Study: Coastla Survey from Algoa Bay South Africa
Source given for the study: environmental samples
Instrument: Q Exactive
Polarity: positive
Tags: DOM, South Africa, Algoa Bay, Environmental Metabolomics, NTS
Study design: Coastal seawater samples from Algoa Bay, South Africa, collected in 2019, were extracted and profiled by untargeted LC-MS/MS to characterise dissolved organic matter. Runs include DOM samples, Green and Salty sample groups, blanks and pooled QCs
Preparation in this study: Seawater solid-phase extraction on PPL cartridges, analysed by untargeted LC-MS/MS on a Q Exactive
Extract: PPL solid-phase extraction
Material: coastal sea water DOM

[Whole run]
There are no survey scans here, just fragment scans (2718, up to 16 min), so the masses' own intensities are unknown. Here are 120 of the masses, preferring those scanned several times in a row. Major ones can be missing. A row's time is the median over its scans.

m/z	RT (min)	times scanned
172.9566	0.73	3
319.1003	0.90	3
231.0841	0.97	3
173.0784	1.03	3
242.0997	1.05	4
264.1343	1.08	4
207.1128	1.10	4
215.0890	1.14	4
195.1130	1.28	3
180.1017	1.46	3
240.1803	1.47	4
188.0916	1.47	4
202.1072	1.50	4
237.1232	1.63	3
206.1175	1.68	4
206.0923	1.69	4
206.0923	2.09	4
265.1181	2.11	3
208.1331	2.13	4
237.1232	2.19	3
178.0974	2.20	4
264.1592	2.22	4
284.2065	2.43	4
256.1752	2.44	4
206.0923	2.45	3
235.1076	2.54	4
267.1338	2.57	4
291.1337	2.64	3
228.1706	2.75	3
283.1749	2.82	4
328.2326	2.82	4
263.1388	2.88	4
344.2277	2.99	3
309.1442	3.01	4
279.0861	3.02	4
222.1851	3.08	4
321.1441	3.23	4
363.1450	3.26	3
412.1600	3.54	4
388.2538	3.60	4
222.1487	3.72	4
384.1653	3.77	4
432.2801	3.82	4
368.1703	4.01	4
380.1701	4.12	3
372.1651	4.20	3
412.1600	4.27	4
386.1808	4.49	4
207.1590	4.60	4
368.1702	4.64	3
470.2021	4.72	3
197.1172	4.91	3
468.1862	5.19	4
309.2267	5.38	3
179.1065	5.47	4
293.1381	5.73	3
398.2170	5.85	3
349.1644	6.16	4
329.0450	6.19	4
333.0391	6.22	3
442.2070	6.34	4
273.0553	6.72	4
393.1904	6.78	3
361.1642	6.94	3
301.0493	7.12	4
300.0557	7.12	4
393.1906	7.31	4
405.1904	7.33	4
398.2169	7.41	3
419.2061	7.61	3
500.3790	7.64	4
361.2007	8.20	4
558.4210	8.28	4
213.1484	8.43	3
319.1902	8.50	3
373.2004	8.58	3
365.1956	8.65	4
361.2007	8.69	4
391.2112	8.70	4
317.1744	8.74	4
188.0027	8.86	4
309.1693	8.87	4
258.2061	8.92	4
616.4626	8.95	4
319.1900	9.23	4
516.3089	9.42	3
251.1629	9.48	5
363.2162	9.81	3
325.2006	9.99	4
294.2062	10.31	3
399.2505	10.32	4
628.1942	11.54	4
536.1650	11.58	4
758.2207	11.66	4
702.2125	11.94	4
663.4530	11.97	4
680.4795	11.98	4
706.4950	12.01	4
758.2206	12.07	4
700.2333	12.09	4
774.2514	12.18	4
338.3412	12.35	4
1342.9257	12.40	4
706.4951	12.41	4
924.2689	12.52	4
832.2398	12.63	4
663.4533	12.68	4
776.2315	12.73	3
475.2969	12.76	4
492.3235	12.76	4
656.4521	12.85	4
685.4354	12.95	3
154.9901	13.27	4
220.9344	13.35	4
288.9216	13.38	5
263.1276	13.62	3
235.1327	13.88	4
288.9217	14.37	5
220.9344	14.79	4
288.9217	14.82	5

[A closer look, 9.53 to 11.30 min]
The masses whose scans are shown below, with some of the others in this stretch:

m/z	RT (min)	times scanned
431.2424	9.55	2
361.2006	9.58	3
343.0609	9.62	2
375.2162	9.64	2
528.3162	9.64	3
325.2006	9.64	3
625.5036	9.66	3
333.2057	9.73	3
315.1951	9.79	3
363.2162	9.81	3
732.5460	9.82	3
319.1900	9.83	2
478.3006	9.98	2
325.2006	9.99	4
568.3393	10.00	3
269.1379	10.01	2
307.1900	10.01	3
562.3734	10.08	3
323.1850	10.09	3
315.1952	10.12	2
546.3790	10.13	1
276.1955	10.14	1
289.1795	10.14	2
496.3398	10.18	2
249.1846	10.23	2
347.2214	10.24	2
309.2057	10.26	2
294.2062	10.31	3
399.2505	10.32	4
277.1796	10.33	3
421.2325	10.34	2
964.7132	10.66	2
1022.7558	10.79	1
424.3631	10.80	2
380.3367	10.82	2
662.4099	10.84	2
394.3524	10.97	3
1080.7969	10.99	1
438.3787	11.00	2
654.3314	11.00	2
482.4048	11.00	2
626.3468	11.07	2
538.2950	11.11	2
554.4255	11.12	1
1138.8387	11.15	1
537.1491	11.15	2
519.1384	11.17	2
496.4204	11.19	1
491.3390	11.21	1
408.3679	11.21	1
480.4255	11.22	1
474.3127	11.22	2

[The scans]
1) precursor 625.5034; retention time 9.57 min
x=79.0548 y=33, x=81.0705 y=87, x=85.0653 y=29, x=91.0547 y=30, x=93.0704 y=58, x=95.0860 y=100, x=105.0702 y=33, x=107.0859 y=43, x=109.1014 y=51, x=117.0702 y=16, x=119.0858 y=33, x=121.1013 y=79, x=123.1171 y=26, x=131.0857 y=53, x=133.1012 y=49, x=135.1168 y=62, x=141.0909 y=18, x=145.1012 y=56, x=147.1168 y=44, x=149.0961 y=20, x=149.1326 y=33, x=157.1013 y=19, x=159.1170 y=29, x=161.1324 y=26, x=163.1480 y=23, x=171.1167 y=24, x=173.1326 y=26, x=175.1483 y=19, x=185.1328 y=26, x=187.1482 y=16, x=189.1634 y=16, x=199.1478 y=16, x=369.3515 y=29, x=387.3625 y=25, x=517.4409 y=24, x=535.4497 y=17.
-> Tentative composition C37H69O7+. Estimated probability 0.66.
Peaks: m/z 535.4497 C37H59O2+ | m/z 387.3625 C27H47O+ | m/z 199.1478 C15H19+ | m/z 189.1634 C14H21+ | m/z 187.1482 C14H19+ | m/z 185.1328 C14H17+ | m/z 175.1483 C13H19+ | m/z 173.1326 C13H17+ | m/z 171.1167 C13H15+ | m/z 163.1480 C12H19+ | m/z 161.1324 C12H17+ | m/z 157.1013 C12H13+ | m/z 149.1326 C11H17+ | m/z 147.1168 C11H15+ | m/z 141.0909 C8H13O2+ | m/z 135.1168 C10H15+ | m/z 131.0857 C10H11+ | m/z 123.1171 C9H15+ | m/z 119.0858 C9H11+ | m/z 117.0702 C9H9+ | m/z 109.1014 C8H13+ | m/z 107.0859 C8H11+ | m/z 105.0702 C8H9+ | m/z 95.0860 C7H11+ | m/z 93.0704 C7H9+ | m/z 91.0547 C7H7+ | m/z 85.0653 C5H9O+ | m/z 81.0705 C6H9+ | m/z 79.0548 C6H7+

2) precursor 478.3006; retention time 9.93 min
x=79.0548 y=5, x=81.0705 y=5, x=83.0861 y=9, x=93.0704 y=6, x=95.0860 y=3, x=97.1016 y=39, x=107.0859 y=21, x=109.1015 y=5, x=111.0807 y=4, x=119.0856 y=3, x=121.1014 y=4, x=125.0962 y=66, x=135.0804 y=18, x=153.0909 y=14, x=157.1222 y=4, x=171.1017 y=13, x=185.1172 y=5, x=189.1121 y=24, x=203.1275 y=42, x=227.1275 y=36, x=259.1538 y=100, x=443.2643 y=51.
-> Tentative composition C23H44NO9+.
Peaks: m/z 443.2643 C23H39O8+ loss of H2O + NH3 | m/z 259.1538 C13H23O5+ | m/z 227.1275 C12H19O4+ | m/z 203.1275 C10H19O4+ | m/z 189.1121 C9H17O4+ | m/z 185.1172 C10H17O3+ | m/z 171.1017 C9H15O3+ | m/z 157.1222 C9H17O2+ | m/z 153.0909 C9H13O2+ | m/z 125.0962 C8H13O+ | m/z 109.1015 C8H13+ | m/z 107.0859 C8H11+ | m/z 97.1016 C7H13+ | m/z 93.0704 C7H9+ | m/z 83.0861 C6H11+ | m/z 81.0705 C6H9+ | m/z 79.0548 C6H7+

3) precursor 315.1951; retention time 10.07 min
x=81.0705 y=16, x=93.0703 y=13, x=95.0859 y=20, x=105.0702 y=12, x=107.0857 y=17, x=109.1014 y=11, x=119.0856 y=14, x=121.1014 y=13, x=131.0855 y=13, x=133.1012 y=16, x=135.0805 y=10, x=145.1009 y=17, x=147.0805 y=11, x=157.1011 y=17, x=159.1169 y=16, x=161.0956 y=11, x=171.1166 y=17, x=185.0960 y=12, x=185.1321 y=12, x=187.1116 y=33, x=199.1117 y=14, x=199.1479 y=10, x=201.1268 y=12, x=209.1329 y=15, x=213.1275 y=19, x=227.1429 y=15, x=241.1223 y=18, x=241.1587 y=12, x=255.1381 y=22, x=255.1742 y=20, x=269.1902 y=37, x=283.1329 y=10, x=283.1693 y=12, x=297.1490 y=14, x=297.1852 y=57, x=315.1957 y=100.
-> Tentatively CC(C)c1ccc2c(c1)C(=O)CC1C(C)(C(=O)O)CCCC21C or a related isomer (C20H26O3, [M+H]+). Estimated probability 0.53. Class: Prenol lipids.
Candidates for C20H26O3 [M+H]+, with the chance of each: 14% CC(C)c1ccc2c(c1)C(=O)CC1C(C)(C(=O)O)CCCC21C | 86% other
Peaks: m/z 315.1957 C20H27O3+ precursor | m/z 297.1852 C20H25O2+ loss of H2O | m/z 283.1693 C19H23O2+ loss of CH4O | m/z 269.1902 C19H25O+ loss of CH2O2 | m/z 255.1742 C18H23O+ loss of C2H4O2 | m/z 255.1381 C17H19O2+ loss of C3H8O | m/z 241.1587 C17H21O+ loss of C3H6O2 | m/z 241.1223 C16H17O2+ loss of C4H10O | m/z 227.1429 C16H19O+ loss of C4H8O2 | m/z 213.1275 C15H17O+ loss of C5H10O2 | m/z 209.1329 C16H17+ loss of C4H10O3 | m/z 201.1268 C14H17O+ loss of C6H10O2 | m/z 199.1479 C15H19+ loss of C5H8O3 | m/z 199.1117 C14H15O+ loss of C6H12O2 | m/z 187.1116 C13H15O+ loss of C7H12O2 | m/z 185.1321 C14H17+ loss of C6H10O3 | m/z 185.0960 C13H13O+ loss of C7H14O2 | m/z 171.1166 C13H15+ loss of C7H12O3 | m/z 157.1011 C12H13+ loss of C8H14O3 | m/z 147.0805 C10H11O+ loss of C10H16O2 | m/z 131.0855 C10H11+ loss of C10H16O3 | m/z 119.0856 C9H11+ loss of C11H16O3 | m/z 109.1014 C8H13+ | m/z 107.0857 C8H11+ | m/z 105.0702 C8H9+ | m/z 95.0859 C7H11+ | m/z 93.0703 C7H9+ | m/z 81.0705 C6H9+

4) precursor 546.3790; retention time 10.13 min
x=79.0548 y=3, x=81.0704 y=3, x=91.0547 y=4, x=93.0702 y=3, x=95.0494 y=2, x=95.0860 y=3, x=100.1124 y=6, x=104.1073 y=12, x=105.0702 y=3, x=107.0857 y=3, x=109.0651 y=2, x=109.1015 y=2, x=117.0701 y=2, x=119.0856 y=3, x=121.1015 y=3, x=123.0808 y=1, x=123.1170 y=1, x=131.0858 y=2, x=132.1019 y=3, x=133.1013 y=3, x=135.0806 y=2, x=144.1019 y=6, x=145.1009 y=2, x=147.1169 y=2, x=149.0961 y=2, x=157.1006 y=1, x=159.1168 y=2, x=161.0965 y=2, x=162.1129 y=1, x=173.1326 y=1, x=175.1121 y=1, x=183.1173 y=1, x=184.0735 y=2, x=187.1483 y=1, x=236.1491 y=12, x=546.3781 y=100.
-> Lipid: LDGTS 22:6 (C32H51NO6, [M+H]+).
Peaks: m/z 546.3781 C32H52NO6+ precursor | m/z 236.1491 C10H22NO5+ | m/z 187.1483 C14H19+ | m/z 183.1173 C14H15+ | m/z 175.1121 C12H15O+ | m/z 173.1326 C13H17+ | m/z 162.1129 C7H16NO3+ | m/z 157.1006 C12H13+ | m/z 147.1169 C11H15+ | m/z 144.1019 C7H14NO2+ | m/z 132.1019 C6H14NO2+ | m/z 131.0858 C10H11+ | m/z 123.1170 C9H15+ | m/z 119.0856 C9H11+ | m/z 117.0701 C9H9+ | m/z 109.1015 C8H13+ | m/z 109.0651 C7H9O+ | m/z 107.0857 C8H11+ | m/z 105.0702 C8H9+ | m/z 100.1124 C6H14N+ | m/z 95.0860 C7H11+ | m/z 95.0494 C6H7O+ | m/z 93.0702 C7H9+ | m/z 91.0547 C7H7+ | m/z 81.0704 C6H9+ | m/z 79.0548 C6H7+

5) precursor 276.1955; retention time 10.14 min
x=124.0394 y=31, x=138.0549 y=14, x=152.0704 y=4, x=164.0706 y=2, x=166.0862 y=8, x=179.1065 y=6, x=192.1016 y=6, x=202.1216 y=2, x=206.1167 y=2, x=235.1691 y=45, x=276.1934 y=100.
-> Tentative formulas, best first: C17H26NO2+ 0.86. Under C17H26NO2+: peaks explained: 235.1691 C15H23O2+, 192.1016 C11H14NO2+, 179.1065 C11H15O2+, 166.0862 C9H12NO2+, 152.0704 C8H10NO2+, 138.0549 C7H8NO2+, 124.0394 C6H6NO2+.

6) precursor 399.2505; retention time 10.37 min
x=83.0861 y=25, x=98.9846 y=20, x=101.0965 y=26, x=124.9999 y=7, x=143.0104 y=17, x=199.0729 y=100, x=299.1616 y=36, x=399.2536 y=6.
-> [M+H]+, C18H39O7P, CCCCOCCOP(=O)(OCCOCCCC)OCCOCCCC, Tri(butoxyethyl)phosphate [level 2] Isomers are not excluded.
Peaks: m/z 399.2536 C18H40O7P+ precursor | m/z 299.1616 C12H28O6P+ from *OP(=O)(OCCOCCCC)OCCOCCCC | m/z 199.0729 C6H16O5P+ | m/z 143.0104 C2H8O5P+ | m/z 124.9999 C2H6O4P+ | m/z 101.0965 C6H13O+ from *CCOCCCC | m/z 98.9846 H4O4P+ | m/z 83.0861 C6H11+

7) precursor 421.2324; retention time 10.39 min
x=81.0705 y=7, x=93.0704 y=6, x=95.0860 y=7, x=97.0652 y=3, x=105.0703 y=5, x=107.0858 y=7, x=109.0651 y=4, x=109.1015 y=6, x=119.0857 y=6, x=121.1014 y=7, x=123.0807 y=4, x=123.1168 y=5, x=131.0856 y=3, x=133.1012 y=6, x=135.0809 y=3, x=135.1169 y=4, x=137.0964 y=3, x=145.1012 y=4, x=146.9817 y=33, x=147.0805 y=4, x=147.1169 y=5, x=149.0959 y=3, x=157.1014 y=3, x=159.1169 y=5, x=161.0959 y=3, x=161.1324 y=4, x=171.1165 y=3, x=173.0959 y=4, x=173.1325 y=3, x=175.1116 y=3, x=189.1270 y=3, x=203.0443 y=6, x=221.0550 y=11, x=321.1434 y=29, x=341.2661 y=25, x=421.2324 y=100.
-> Elutes with scan 6, and together they fit one molecule, C18H39O7P, as [M+H]+ there and [M+Na]+ here. [M+Na]+ of C18H39O7P, probably Tri(butoxyethyl)phosphate, CCCCOCCOP(=O)(OCCOCCCC)OCCOCCCC. Estimated probability 0.72. Class: Organic phosphoric acids and derivatives. This scan alone may not settle the call.
Candidates for C18H39O7P [M+Na]+, with the chance of each: 72% Tri(butoxyethyl)phosphate, CCCCOCCOP(=O)(OCCOCCCC)OCCOCCCC | 7% tris(6-hydroxyhexyl) phosphate, O=P(OCCCCCCO)(OCCCCCCO)OCCCCCCO | 5% tris[2-(2-methylpropoxy)ethyl] phosphate, CC(C)COCCOP(=O)(OCCOCC(C)C)OCCOCC(C)C | 16% other
Peaks: m/z 421.2324 C18H39NaO7P+ precursor | m/z 341.2661 C18H38NaO4+ loss of HPO3 | m/z 321.1434 C12H27NaO6P+ loss of C6H12O | m/z 221.0550 C6H15NaO5P+ | m/z 203.0443 C6H13NaO4P+ | m/z 189.1270 C13H17O+ | m/z 175.1116 C12H15O+ | m/z 173.1325 C13H17+ | m/z 171.1165 C13H15+ | m/z 161.1324 C12H17+ | m/z 157.1014 C12H13+ | m/z 147.1169 C11H15+ | m/z 147.0805 C10H11O+ | m/z 146.9817 C2H5NaO4P+ | m/z 137.0964 C9H13O+ | m/z 135.1169 C10H15+ | m/z 131.0856 C10H11+ | m/z 123.1168 C9H15+ | m/z 119.0857 C9H11+ | m/z 109.1015 C8H13+ | m/z 109.0651 C7H9O+ | m/z 107.0858 C8H11+ | m/z 105.0703 C8H9+ | m/z 97.0652 C6H9O+ | m/z 95.0860 C7H11+ | m/z 93.0704 C7H9+ | m/z 81.0705 C6H9+

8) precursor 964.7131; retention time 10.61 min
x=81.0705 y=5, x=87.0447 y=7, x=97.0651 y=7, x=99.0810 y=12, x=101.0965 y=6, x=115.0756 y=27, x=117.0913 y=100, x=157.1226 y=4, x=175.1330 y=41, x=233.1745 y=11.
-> [M+NH4]+ of C48H98O17, probably CC(O)COC(C)COC(C)COC(C)COC(C)COC(C)COC(C)COC(C)COC(C)COC(C)COC(C)COC(C)COC(C)COC(C)COC(C)COC(C)CO. Estimated probability 0.75. Class: Organooxygen compounds.
Candidates for C48H98O17 [M+NH4]+, with the chance of each: 75% CC(O)COC(C)COC(C)COC(C)COC(C)COC(C)COC(C)COC(C)COC(C)COC(C)COC(C)COC(C)COC(C)COC(C)COC(C)COC(C)CO | 25% other
Peaks: m/z 233.1745 C12H25O4+ | m/z 175.1330 C9H19O3+ | m/z 157.1226 C9H17O2+ | m/z 117.0913 C6H13O2+ | m/z 115.0756 C6H11O2+ | m/z 101.0965 C6H13O+ | m/z 99.0810 C6H11O+ | m/z 97.0651 C6H9O+ | m/z 87.0447 C4H7O2+ | m/z 81.0705 C6H9+

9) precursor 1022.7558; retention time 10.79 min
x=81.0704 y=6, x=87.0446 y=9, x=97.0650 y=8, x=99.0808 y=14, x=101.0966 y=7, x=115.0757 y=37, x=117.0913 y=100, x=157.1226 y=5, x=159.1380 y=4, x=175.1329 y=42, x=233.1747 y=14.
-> [M+NH4]+ of C51H104O18; best candidate, uncertain: CC(O)COC(C)COC(C)COC(C)COC(C)COC(C)COC(C)COC(C)COC(C)COC(C)COC(C)COC(C)COC(C)COC(C)COC(C)COC(C)COC(C)CO. Estimated probability 0.61.
Candidates for C51H104O18 [M+NH4]+, with the chance of each: 61% CC(O)COC(C)COC(C)COC(C)COC(C)COC(C)COC(C)COC(C)COC(C)COC(C)COC(C)COC(C)COC(C)COC(C)COC(C)COC(C)COC(C)CO | 39% other
Peaks: m/z 233.1747 C12H25O4+ | m/z 175.1329 C9H19O3+ | m/z 159.1380 C9H19O2+ | m/z 157.1226 C9H17O2+ | m/z 117.0913 C6H13O2+ | m/z 115.0757 C6H11O2+ | m/z 101.0966 C6H13O+ | m/z 99.0808 C6H11O+ | m/z 97.0650 C6H9O+ | m/z 87.0446 C4H7O2+ | m/z 81.0704 C6H9+

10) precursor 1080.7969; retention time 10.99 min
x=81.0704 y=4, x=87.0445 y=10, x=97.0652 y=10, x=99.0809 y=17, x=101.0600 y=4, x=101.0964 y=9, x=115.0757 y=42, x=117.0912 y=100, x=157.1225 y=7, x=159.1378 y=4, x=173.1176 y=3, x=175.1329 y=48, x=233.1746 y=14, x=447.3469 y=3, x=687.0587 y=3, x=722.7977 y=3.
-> [M+NH4]+ of C54H110O19; best candidate, uncertain: CC(O)COC(C)COC(C)COC(C)COC(C)COC(C)COC(C)COC(C)COC(C)COC(C)COC(C)COC(C)COC(C)COC(C)COC(C)COC(C)COC(C)COC(C)CO. Estimated probability 0.64.
Candidates for C54H110O19 [M+NH4]+, with the chance of each: 64% CC(O)COC(C)COC(C)COC(C)COC(C)COC(C)COC(C)COC(C)COC(C)COC(C)COC(C)COC(C)COC(C)COC(C)COC(C)COC(C)COC(C)COC(C)CO | 36% other
Peaks: m/z 233.1746 C12H25O4+ | m/z 175.1329 C9H19O3+ | m/z 157.1225 C9H17O2+ | m/z 117.0912 C6H13O2+ | m/z 115.0757 C6H11O2+ | m/z 101.0964 C6H13O+ | m/z 99.0809 C6H11O+ | m/z 97.0652 C6H9O+ | m/z 87.0445 C4H7O2+

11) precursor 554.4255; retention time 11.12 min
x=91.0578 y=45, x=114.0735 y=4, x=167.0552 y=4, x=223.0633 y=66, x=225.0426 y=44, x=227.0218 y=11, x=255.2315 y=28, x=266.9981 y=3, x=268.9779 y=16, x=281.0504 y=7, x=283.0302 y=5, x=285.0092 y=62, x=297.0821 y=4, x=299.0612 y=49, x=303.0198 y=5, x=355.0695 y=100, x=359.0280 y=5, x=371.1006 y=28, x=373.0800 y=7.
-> Likely siloxane background ion. Estimated probability 0.95.

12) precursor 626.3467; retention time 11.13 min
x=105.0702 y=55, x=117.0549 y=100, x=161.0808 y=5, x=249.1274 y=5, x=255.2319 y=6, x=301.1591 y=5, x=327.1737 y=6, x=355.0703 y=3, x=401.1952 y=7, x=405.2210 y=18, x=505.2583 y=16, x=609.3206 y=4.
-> Tentative composition C39H48NO6+. Estimated probability 0.72.
Peaks: m/z 505.2583 C31H37O6+ loss of C8H11N | m/z 405.2210 C30H29O+ | m/z 401.1952 C23H29O6+ | m/z 327.1737 C24H23O+ | m/z 301.1591 C22H21O+ | m/z 255.2319 C16H31O2+ | m/z 249.1274 C18H17O+ | m/z 161.0808 C7H13O4+ | m/z 117.0549 C5H9O3+ | m/z 105.0702 C8H9+

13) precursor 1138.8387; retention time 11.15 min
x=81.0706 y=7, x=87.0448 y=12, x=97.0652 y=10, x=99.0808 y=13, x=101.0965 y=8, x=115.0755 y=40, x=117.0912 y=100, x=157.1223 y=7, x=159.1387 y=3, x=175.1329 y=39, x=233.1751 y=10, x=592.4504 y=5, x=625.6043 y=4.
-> [M+NH4]+ of C57H116O20; best candidate, uncertain: CC(O)COC(C)COC(C)COC(C)COC(C)COC(C)COC(C)COC(C)COC(C)COC(C)COC(C)COC(C)COC(C)COC(C)COC(C)COC(C)COC(C)COC(C)COC(C)CO. Estimated probability 0.62.
Candidates for C57H116O20 [M+NH4]+, with the chance of each: 62% CC(O)COC(C)COC(C)COC(C)COC(C)COC(C)COC(C)COC(C)COC(C)COC(C)COC(C)COC(C)COC(C)COC(C)COC(C)COC(C)COC(C)COC(C)COC(C)CO | 38% other
Peaks: m/z 233.1751 C12H25O4+ | m/z 175.1329 C9H19O3+ | m/z 157.1223 C9H17O2+ | m/z 117.0912 C6H13O2+ | m/z 115.0755 C6H11O2+ | m/z 101.0965 C6H13O+ | m/z 99.0808 C6H11O+ | m/z 97.0652 C6H9O+ | m/z 87.0448 C4H7O2+ | m/z 81.0706 C6H9+

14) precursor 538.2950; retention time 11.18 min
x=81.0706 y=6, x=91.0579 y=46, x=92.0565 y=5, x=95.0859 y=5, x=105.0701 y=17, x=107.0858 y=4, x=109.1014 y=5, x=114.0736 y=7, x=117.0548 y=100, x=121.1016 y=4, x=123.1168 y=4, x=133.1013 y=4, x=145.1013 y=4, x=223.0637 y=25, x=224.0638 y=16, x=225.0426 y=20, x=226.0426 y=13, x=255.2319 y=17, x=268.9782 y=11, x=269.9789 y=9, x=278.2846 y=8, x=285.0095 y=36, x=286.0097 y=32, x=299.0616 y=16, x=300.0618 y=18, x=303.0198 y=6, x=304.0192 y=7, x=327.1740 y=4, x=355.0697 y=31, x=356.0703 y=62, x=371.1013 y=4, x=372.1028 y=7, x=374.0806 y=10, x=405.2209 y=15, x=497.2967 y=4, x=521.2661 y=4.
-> Small ions: 117.0548 C5H9O3+, 105.0701 C8H9+, 95.0859 C7H11+.

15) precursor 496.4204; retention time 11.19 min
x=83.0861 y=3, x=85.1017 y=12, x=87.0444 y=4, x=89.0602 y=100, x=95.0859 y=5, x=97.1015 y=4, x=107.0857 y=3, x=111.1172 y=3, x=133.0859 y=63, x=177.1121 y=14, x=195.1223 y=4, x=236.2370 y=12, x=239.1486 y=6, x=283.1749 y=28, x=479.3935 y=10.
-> Ion C26H58NO7+, likely [M+NH4]+ of C26H54O7; structure open. Estimated probability 0.88.
Peaks: m/z 479.3935 C26H55O7+ loss of NH3 | m/z 283.1749 C12H27O7+ | m/z 239.1486 C10H23O6+ | m/z 236.2370 C16H30N+ | m/z 95.0859 C7H11+ | m/z 87.0444 C4H7O2+ | m/z 85.1017 C6H13+

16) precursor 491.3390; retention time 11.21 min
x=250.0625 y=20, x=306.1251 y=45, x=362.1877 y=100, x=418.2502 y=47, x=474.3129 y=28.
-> Tentative composition C28H48N2O3P+. This ion alone may not settle the call. Estimated probability 0.70.
Peaks: m/z 474.3129 C28H45NO3P+ loss of NH3 | m/z 418.2502 C24H37NO3P+ loss of C4H11N | m/z 362.1877 C20H29NO3P+ loss of C8H19N | m/z 306.1251 C16H21NO3P+ loss of C12H27N | m/z 250.0625 C12H13NO3P+

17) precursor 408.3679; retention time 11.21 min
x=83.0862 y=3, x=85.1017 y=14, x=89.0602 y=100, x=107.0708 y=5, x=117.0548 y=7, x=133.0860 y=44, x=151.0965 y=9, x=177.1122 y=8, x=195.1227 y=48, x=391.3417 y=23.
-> Tentatively 2-[2-[2-(2-tetradecoxyethoxy)ethoxy]ethoxy]ethanol, CCCCCCCCCCCCCCOCCOCCOCCOCCO or a related isomer (C22H46O5, [M+NH4]+). Estimated probability 0.69.
Peaks: m/z 391.3417 C22H47O5+ loss of NH3 | m/z 195.1227 C8H19O5+ | m/z 151.0965 C6H15O4+ | m/z 117.0548 C5H9O3+ | m/z 107.0708 C4H11O3+ | m/z 85.1017 C6H13+

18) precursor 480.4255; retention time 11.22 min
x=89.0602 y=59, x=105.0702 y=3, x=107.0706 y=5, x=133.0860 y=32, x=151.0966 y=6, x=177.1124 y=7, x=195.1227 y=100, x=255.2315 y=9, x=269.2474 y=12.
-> Tentative composition C26H58NO6+. Estimated probability 0.50.
Candidates for C26H54O6 [M+NH4]+, with the chance of each: 10% 2-[2-[2-[2-(2-hexadecoxyethoxy)ethoxy]ethoxy]ethoxy]ethanol, CCCCCCCCCCCCCCCCOCCOCCOCCOCCOCCO | 90% other
Peaks: m/z 255.2315 C16H31O2+ | m/z 195.1227 C8H19O5+ | m/z 151.0966 C6H15O4+ | m/z 107.0706 C4H11O3+

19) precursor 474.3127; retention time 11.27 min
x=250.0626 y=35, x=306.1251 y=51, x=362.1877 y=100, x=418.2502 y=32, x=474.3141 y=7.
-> Tentative composition C28H45NO3P+. Estimated probability 0.72.
Candidates for C28H44NO3P [M+H]+, with the chance of each: 18% CC(C)(C)c1ccc(OP(N)(=O)Oc2ccc(C(C)(C)C)cc2C(C)(C)C)c(C(C)(C)C)c1 (in silico) | 82% other
Peaks: m/z 474.3141 C28H45NO3P+ precursor | m/z 418.2502 C24H37NO3P+ loss of C4H8 | m/z 362.1877 C20H29NO3P+ loss of C8H16 | m/z 306.1251 C16H21NO3P+ loss of C12H24 | m/z 250.0626 C12H13NO3P+

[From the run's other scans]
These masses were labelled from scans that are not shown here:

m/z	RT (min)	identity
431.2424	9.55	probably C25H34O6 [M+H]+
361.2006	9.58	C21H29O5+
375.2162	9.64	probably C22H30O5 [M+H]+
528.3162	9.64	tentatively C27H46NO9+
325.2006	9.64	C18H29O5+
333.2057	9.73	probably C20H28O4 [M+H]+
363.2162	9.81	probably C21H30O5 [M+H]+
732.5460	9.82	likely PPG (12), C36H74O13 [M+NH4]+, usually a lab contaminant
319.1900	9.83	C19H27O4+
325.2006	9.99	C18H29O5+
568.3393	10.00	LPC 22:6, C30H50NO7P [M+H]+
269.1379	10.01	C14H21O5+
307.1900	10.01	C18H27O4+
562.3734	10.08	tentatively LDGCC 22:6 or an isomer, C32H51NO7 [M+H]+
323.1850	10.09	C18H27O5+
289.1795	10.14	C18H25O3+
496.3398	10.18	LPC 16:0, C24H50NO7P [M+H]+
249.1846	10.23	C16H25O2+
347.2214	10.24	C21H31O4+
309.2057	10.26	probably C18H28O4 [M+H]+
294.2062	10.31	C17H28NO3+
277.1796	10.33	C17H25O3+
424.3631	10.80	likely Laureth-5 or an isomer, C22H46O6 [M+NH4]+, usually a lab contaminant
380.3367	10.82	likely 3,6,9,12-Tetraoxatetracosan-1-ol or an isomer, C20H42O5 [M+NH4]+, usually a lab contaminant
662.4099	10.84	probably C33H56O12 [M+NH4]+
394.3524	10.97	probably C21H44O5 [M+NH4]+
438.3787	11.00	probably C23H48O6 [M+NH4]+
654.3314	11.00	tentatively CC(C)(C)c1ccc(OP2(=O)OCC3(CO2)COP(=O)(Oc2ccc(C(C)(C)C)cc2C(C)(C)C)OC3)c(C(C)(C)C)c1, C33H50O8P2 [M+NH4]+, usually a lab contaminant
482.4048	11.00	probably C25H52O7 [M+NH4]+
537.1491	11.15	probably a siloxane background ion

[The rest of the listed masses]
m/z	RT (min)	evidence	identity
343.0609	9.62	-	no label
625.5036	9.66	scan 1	tentatively C37H69O7+
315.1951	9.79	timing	probably [M+H-H2O]+ of the molecule that gives 333.2057 (C20H28O4)
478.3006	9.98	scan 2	tentatively C23H44NO9+
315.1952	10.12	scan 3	tentatively CC(C)c1ccc2c(c1)C(=O)CC1C(C)(C(=O)O)CCCC21C or an isomer, C20H26O3 [M+H]+
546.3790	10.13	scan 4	LDGTS 22:6, C32H51NO6 [M+H]+
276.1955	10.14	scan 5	no label
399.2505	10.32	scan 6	putatively Tri(butoxyethyl)phosphate, C18H39O7P [M+H]+, usually a lab contaminant
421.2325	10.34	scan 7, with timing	probably [M+Na]+ of the molecule that gives 399.2505 (putatively Tri(butoxyethyl)phosphate), usually a lab contaminant
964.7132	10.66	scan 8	likely CC(O)COC(C)COC(C)COC(C)COC(C)COC(C)COC(C)COC(C)COC(C)COC(C)COC(C)COC(C)COC(C)COC(C)COC(C)COC(C)CO, C48H98O17 [M+NH4]+, usually a lab contaminant
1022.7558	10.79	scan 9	tentatively CC(O)COC(C)COC(C)COC(C)COC(C)COC(C)COC(C)COC(C)COC(C)COC(C)COC(C)COC(C)COC(C)COC(C)COC(C)COC(C)COC(C)CO, C51H104O18 [M+NH4]+, usually a lab contaminant
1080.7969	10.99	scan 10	tentatively CC(O)COC(C)COC(C)COC(C)COC(C)COC(C)COC(C)COC(C)COC(C)COC(C)COC(C)COC(C)COC(C)COC(C)COC(C)COC(C)COC(C)COC(C)CO, C54H110O19 [M+NH4]+, usually a lab contaminant
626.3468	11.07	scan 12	tentatively C39H48NO6+
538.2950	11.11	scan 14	no label
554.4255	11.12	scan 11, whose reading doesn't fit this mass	no label
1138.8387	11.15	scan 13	tentatively CC(O)COC(C)COC(C)COC(C)COC(C)COC(C)COC(C)COC(C)COC(C)COC(C)COC(C)COC(C)COC(C)COC(C)COC(C)COC(C)COC(C)COC(C)COC(C)CO, C57H116O20 [M+NH4]+, usually a lab contaminant
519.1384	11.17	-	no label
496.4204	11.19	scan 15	probably C26H54O7 [M+NH4]+
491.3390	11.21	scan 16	tentatively C28H48N2O3P+
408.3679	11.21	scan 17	tentatively 2-[2-[2-(2-tetradecoxyethoxy)ethoxy]ethoxy]ethanol or an isomer, C22H46O5 [M+NH4]+, usually a lab contaminant
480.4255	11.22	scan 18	tentatively C26H58NO6+
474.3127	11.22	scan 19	tentatively C28H45NO3P+

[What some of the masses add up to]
- At 9.73 min, 2 masses probably come from one molecule, C20H28O4: 333.2057 [M+H]+ and 315.1951 [M+H-H2O]+.
- At 10.32 min, 2 masses probably come from one molecule, putatively Tri(butoxyethyl)phosphate (C18H39O7P), usually a lab contaminant: 399.2505 [M+H]+ and 421.2325 [M+Na]+.